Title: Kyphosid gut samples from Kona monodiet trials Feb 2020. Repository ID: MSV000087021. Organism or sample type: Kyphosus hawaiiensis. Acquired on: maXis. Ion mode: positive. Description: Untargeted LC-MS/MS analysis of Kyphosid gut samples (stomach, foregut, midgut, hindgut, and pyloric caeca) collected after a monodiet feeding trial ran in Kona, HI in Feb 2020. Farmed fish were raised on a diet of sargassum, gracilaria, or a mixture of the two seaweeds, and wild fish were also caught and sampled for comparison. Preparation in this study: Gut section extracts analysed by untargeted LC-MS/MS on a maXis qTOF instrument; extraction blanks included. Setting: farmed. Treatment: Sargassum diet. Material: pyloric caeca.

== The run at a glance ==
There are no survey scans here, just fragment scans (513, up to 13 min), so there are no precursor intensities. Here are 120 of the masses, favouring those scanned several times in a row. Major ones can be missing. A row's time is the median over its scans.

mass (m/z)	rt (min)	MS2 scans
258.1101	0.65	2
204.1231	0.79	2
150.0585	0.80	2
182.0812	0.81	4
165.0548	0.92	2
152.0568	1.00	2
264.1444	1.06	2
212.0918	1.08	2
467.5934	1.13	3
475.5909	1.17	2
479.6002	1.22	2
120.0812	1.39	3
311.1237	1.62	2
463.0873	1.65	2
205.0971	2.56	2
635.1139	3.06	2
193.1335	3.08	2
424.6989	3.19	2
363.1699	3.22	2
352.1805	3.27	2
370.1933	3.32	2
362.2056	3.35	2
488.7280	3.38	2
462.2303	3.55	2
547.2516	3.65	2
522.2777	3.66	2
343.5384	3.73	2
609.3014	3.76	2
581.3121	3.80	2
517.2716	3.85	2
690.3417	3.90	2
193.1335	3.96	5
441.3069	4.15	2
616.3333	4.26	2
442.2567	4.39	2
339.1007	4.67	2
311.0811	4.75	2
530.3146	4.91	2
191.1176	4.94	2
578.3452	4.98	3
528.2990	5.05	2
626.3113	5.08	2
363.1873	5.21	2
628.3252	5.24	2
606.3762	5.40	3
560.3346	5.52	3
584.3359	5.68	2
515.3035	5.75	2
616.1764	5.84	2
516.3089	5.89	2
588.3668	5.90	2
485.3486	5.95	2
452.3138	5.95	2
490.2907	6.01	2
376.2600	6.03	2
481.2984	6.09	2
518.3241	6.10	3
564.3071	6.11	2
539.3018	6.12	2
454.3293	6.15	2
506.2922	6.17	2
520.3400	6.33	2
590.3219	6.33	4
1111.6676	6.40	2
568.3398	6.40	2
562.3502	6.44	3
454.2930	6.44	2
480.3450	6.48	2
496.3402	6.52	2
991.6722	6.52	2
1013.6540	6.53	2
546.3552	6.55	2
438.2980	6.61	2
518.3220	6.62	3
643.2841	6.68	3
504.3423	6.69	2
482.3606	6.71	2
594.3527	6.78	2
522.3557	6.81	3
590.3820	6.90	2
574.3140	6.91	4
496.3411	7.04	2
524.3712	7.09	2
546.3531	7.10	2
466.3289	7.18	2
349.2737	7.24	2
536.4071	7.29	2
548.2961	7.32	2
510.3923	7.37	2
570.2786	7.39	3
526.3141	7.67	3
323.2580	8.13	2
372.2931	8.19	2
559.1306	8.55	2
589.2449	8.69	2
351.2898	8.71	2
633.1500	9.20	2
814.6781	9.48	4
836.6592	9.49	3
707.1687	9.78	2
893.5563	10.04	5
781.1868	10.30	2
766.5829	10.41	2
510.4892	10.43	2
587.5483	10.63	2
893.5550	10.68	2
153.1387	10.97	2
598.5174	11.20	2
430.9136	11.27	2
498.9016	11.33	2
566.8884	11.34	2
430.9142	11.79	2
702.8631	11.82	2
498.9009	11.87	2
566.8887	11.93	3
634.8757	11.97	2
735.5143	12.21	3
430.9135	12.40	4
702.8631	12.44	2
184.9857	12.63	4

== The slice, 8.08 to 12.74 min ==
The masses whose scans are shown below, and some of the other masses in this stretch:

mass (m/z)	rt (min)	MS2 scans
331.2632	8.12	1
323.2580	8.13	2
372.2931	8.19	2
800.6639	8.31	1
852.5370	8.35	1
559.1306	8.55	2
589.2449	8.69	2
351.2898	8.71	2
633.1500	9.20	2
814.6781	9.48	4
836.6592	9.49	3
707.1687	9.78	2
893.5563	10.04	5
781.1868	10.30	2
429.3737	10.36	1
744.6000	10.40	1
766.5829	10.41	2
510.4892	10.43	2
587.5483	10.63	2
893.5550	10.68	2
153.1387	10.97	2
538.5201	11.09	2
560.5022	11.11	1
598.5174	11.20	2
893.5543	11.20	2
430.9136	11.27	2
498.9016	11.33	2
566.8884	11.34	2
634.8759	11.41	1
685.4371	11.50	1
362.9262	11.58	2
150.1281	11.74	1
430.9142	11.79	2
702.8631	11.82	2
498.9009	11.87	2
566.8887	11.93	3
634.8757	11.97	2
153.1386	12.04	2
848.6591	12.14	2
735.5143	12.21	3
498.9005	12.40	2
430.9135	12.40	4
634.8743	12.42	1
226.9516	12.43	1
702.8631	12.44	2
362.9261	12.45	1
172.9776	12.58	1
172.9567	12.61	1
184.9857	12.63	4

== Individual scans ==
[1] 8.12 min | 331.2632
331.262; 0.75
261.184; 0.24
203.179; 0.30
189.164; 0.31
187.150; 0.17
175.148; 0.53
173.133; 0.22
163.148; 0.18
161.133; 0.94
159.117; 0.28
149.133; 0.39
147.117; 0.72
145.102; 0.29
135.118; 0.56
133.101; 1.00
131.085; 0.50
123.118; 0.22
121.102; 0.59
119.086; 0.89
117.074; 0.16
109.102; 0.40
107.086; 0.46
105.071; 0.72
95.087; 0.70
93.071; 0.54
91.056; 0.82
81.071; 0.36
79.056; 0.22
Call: Small ions: 173.133 C13H17+, 161.133 C12H17+, 159.117 C12H15+, 149.133 C11H17+, 147.117 C11H15+, 145.102 C11H13+, 131.085 C10H11+, 119.086 C9H11+, 105.071 C8H9+, 93.071 C7H9+.

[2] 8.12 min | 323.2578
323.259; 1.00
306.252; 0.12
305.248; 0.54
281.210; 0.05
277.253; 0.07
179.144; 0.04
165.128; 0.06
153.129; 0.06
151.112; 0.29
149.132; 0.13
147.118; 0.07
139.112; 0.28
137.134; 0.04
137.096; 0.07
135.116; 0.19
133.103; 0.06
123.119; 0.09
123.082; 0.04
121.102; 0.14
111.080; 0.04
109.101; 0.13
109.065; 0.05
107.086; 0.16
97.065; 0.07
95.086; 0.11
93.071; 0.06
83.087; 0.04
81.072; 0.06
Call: Ion C20H35O3+, likely [M+H]+ of C20H34O3; structure open.
Assigned peaks: m/z 93.071 C7H9+; m/z 95.086 C7H11+; m/z 97.065 C6H9O+; m/z 107.086 C8H11+; m/z 109.065 C7H9O+; m/z 109.101 C8H13+; m/z 111.080 C7H11O+; m/z 121.102 C9H13+; m/z 123.082 C8H11O+; m/z 135.116 C10H15+; m/z 137.096 C9H13O+; m/z 139.112 C9H15O+; m/z 147.118 C11H15+; m/z 149.132 C11H17+; m/z 151.112 C10H15O+; m/z 165.128 C11H17O+; m/z 179.144 C12H19O+; m/z 277.253 C19H33O+ loss of CH2O2; m/z 305.248 C20H33O2+ loss of H2O; m/z 323.259 precursor
Chance of each structure for C20H34O3 [M+H]+: CCCc1oc(CCCCCCCCCCC(=O)O)c(C)c1C 47%; CC1=C(CCC(C)CCCC(C)CC(=O)O)C(C)(C)CCC1=O 4%; something else 49%

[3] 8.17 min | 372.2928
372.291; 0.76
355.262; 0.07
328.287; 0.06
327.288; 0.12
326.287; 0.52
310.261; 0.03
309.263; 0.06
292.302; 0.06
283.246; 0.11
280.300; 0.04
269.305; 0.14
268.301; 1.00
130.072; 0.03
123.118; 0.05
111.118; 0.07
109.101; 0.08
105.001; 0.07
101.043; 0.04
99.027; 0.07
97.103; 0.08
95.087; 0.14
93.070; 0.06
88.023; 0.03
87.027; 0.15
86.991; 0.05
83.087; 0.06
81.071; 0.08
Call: Precursor loses CH2O2 to 326.287. Formula candidates: C21H42NO2S+, score 0.73. The first would be C21H41NO2S as [M+H]+. If C21H42NO2S+: peaks explained: 326.287 C20H40NS+, 283.246 C18H35S+, 280.300 C19H38N+, 268.301 C18H38N+, 123.118 C9H15+, 109.101 C8H13+, 105.001 C3H5O2S+, 101.043 C5H9S+, 99.027 C5H7S+, 95.087 C7H11+, 93.070 C7H9+, 87.027 C4H7S+, 86.991 C3H3OS+.

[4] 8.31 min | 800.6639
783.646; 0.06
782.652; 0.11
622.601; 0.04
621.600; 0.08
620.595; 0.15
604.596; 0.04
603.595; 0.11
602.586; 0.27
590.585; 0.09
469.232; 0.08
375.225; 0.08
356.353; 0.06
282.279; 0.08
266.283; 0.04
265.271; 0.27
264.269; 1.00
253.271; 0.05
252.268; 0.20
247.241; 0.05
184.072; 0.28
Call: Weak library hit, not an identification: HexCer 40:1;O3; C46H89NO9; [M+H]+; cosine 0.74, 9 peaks.

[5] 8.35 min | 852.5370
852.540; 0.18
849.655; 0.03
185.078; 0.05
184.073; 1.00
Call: Likely the lipid PC 38:7;O3 (C46H78NO11P, [M+H]+).
Assigned peaks: m/z 184.073 C5H15NO4P+; m/z 852.540 precursor

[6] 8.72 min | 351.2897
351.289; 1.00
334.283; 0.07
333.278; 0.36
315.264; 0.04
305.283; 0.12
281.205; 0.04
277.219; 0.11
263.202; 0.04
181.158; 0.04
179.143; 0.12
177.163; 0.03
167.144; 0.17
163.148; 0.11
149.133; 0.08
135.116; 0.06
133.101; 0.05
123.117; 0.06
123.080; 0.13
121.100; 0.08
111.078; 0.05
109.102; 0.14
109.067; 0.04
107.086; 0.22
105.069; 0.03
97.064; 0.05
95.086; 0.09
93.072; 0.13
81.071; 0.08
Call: Composition C22H39O3+; not identified further.
Assigned peaks: m/z 81.071 C6H9+; m/z 95.086 C7H11+; m/z 97.064 C6H9O+; m/z 107.086 C8H11+; m/z 109.102 C8H13+; m/z 123.080 C8H11O+; m/z 123.117 C9H15+; m/z 133.101 C10H13+; m/z 149.133 C11H17+; m/z 163.148 C12H19+; m/z 167.144 C11H19O+; m/z 179.143 C12H19O+; m/z 351.289 precursor

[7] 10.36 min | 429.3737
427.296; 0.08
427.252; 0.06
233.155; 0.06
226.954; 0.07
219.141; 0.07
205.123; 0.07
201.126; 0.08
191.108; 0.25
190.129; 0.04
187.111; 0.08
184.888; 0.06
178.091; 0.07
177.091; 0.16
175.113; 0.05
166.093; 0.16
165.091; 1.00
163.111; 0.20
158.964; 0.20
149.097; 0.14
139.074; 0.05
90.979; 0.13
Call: Small ions: 149.097 C10H13O+. Formula candidates: C29H49O2+, score 0.31.

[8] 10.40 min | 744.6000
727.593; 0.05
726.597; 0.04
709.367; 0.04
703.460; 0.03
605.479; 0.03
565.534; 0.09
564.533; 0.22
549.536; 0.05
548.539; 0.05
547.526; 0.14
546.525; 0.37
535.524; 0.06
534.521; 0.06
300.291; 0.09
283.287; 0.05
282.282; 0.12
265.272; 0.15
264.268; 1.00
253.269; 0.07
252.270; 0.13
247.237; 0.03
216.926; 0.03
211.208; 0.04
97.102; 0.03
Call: Tentatively the lipid HexCer 36:1;O3 (C42H81NO9, [M+H]+).
Assigned peaks: m/z 264.268 C18H34N+; m/z 300.291 C18H38NO2+; m/z 535.524 C39H67+; m/z 546.525 C36H68NO2+

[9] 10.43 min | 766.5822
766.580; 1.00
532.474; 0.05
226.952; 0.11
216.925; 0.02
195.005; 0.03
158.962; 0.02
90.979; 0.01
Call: Appears at about the same time as scan 8, and together they fit one molecule, C42H81NO9, as [M+H]+ there and [M+Na]+ here. So this ion is probably C42H81NNaO9+.

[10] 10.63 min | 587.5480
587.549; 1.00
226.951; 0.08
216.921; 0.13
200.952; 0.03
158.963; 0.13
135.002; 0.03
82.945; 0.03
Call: Likely inorganic or metal-containing ion.

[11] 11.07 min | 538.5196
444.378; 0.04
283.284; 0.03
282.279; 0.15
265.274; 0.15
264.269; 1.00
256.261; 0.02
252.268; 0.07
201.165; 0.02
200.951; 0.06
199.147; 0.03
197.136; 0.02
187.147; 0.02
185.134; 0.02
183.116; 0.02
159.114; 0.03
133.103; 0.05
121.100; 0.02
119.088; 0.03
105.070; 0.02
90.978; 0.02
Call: The fragments point to ceramide: Cer 18:1;O2/16:0, C34H67NO3, [M+H]+. Double-bond positions are not determined.
Assigned peaks: m/z 264.269 C18H34N+

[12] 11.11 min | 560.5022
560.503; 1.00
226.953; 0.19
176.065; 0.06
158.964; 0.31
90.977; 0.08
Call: Elutes with scan 11, and the two masses fit one molecule, C34H67NO3, as [M+H]+ there and [M+Na]+ here. So this ion is probably C34H67NNaO3+.

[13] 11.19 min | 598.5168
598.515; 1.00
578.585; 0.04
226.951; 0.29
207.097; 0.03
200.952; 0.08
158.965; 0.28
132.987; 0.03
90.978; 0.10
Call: Likely inorganic or metal-containing ion.

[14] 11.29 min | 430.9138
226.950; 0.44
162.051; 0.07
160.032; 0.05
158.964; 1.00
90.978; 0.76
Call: Likely salt cluster ion.

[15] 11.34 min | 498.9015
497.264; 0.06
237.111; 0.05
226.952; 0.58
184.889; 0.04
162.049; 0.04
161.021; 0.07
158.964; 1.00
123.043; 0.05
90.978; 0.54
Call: Likely salt cluster ion.

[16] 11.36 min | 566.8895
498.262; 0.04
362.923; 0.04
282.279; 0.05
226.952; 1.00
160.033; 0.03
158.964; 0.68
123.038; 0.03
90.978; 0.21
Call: Likely salt cluster ion.

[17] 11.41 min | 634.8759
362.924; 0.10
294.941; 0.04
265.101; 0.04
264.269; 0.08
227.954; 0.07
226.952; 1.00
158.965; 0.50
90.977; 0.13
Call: Likely salt cluster ion.

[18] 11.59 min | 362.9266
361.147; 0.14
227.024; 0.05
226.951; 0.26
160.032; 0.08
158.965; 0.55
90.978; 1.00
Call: Likely salt cluster ion.

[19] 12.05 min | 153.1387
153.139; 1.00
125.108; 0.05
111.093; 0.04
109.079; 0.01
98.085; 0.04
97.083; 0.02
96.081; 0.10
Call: Composition C9H17N2+; not identified further.
Assigned peaks: m/z 96.081 C6H10N+ loss of C3H7N; m/z 111.093 C6H11N2+ loss of C3H6; m/z 125.108 C7H13N2+ loss of C2H4; m/z 153.139 precursor

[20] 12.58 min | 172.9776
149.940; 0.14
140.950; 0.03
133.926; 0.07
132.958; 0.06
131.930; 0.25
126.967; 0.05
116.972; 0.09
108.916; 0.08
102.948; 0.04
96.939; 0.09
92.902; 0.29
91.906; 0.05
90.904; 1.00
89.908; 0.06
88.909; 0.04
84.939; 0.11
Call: Likely inorganic or metal-containing ion.

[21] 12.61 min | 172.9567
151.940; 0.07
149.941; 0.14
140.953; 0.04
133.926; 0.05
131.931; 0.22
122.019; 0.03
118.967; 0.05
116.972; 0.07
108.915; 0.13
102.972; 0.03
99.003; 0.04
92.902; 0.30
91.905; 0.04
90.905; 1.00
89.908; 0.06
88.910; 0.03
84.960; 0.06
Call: Likely inorganic or metal-containing ion.

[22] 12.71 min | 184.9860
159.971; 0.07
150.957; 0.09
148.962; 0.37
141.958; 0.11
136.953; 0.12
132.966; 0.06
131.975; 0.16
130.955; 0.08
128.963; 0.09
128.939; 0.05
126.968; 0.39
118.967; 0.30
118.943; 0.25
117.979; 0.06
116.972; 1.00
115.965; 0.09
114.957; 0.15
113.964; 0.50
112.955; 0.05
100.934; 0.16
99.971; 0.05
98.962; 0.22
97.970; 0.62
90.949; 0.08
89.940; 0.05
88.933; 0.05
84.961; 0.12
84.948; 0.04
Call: Likely inorganic or metal-containing ion.

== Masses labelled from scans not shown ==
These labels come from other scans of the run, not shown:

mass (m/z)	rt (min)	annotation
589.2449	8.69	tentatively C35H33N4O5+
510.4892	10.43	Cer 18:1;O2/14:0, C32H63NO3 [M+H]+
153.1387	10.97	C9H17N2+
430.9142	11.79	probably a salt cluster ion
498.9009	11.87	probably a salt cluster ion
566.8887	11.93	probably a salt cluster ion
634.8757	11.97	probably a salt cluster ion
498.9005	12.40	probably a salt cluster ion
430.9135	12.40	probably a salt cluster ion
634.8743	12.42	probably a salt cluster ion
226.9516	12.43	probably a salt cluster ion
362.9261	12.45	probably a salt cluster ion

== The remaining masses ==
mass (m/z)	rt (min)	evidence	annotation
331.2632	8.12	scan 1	unknown
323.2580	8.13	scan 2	probably C20H34O3 [M+H]+
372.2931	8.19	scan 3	unknown
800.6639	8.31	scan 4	unknown
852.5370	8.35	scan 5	likely PC 38:7;O3, C46H78NO11P [M+H]+
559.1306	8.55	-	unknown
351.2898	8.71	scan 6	C22H39O3+
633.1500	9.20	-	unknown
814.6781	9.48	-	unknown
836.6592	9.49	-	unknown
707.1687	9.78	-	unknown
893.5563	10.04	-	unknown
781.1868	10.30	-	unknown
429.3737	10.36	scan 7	unknown
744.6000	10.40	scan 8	tentatively HexCer 36:1;O3, C42H81NO9 [M+H]+
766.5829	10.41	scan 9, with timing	probably [M+Na]+ of the molecule that gives 744.6000 (tentatively HexCer 36:1;O3)
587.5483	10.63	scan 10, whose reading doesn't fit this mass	unknown
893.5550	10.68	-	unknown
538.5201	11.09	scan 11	Cer 18:1;O2/16:0, C34H67NO3 [M+H]+
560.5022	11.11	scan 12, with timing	probably [M+Na]+ of the molecule that gives 538.5201 (Cer 18:1;O2/16:0)
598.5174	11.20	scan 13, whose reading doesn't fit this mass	unknown
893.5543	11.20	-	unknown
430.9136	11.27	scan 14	probably a salt cluster ion
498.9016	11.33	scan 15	probably a salt cluster ion
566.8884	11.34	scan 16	probably a salt cluster ion
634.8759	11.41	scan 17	probably a salt cluster ion
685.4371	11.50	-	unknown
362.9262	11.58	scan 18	probably a salt cluster ion
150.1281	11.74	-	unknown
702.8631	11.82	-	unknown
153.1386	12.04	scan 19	C9H17N2+
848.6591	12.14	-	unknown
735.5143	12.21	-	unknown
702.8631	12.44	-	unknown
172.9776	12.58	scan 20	probably an inorganic or metal-containing ion
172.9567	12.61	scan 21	probably an inorganic or metal-containing ion
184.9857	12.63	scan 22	probably an inorganic or metal-containing ion

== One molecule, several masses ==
- At 10.40 min, 2 masses probably come from one molecule, tentatively HexCer 36:1;O3 (C42H81NO9): 744.6000 [M+H]+ and 766.5829 [M+Na]+.
- At 11.09 min, 2 masses probably come from one molecule, Cer 18:1;O2/16:0 (C34H67NO3): 538.5201 [M+H]+ and 560.5022 [M+Na]+.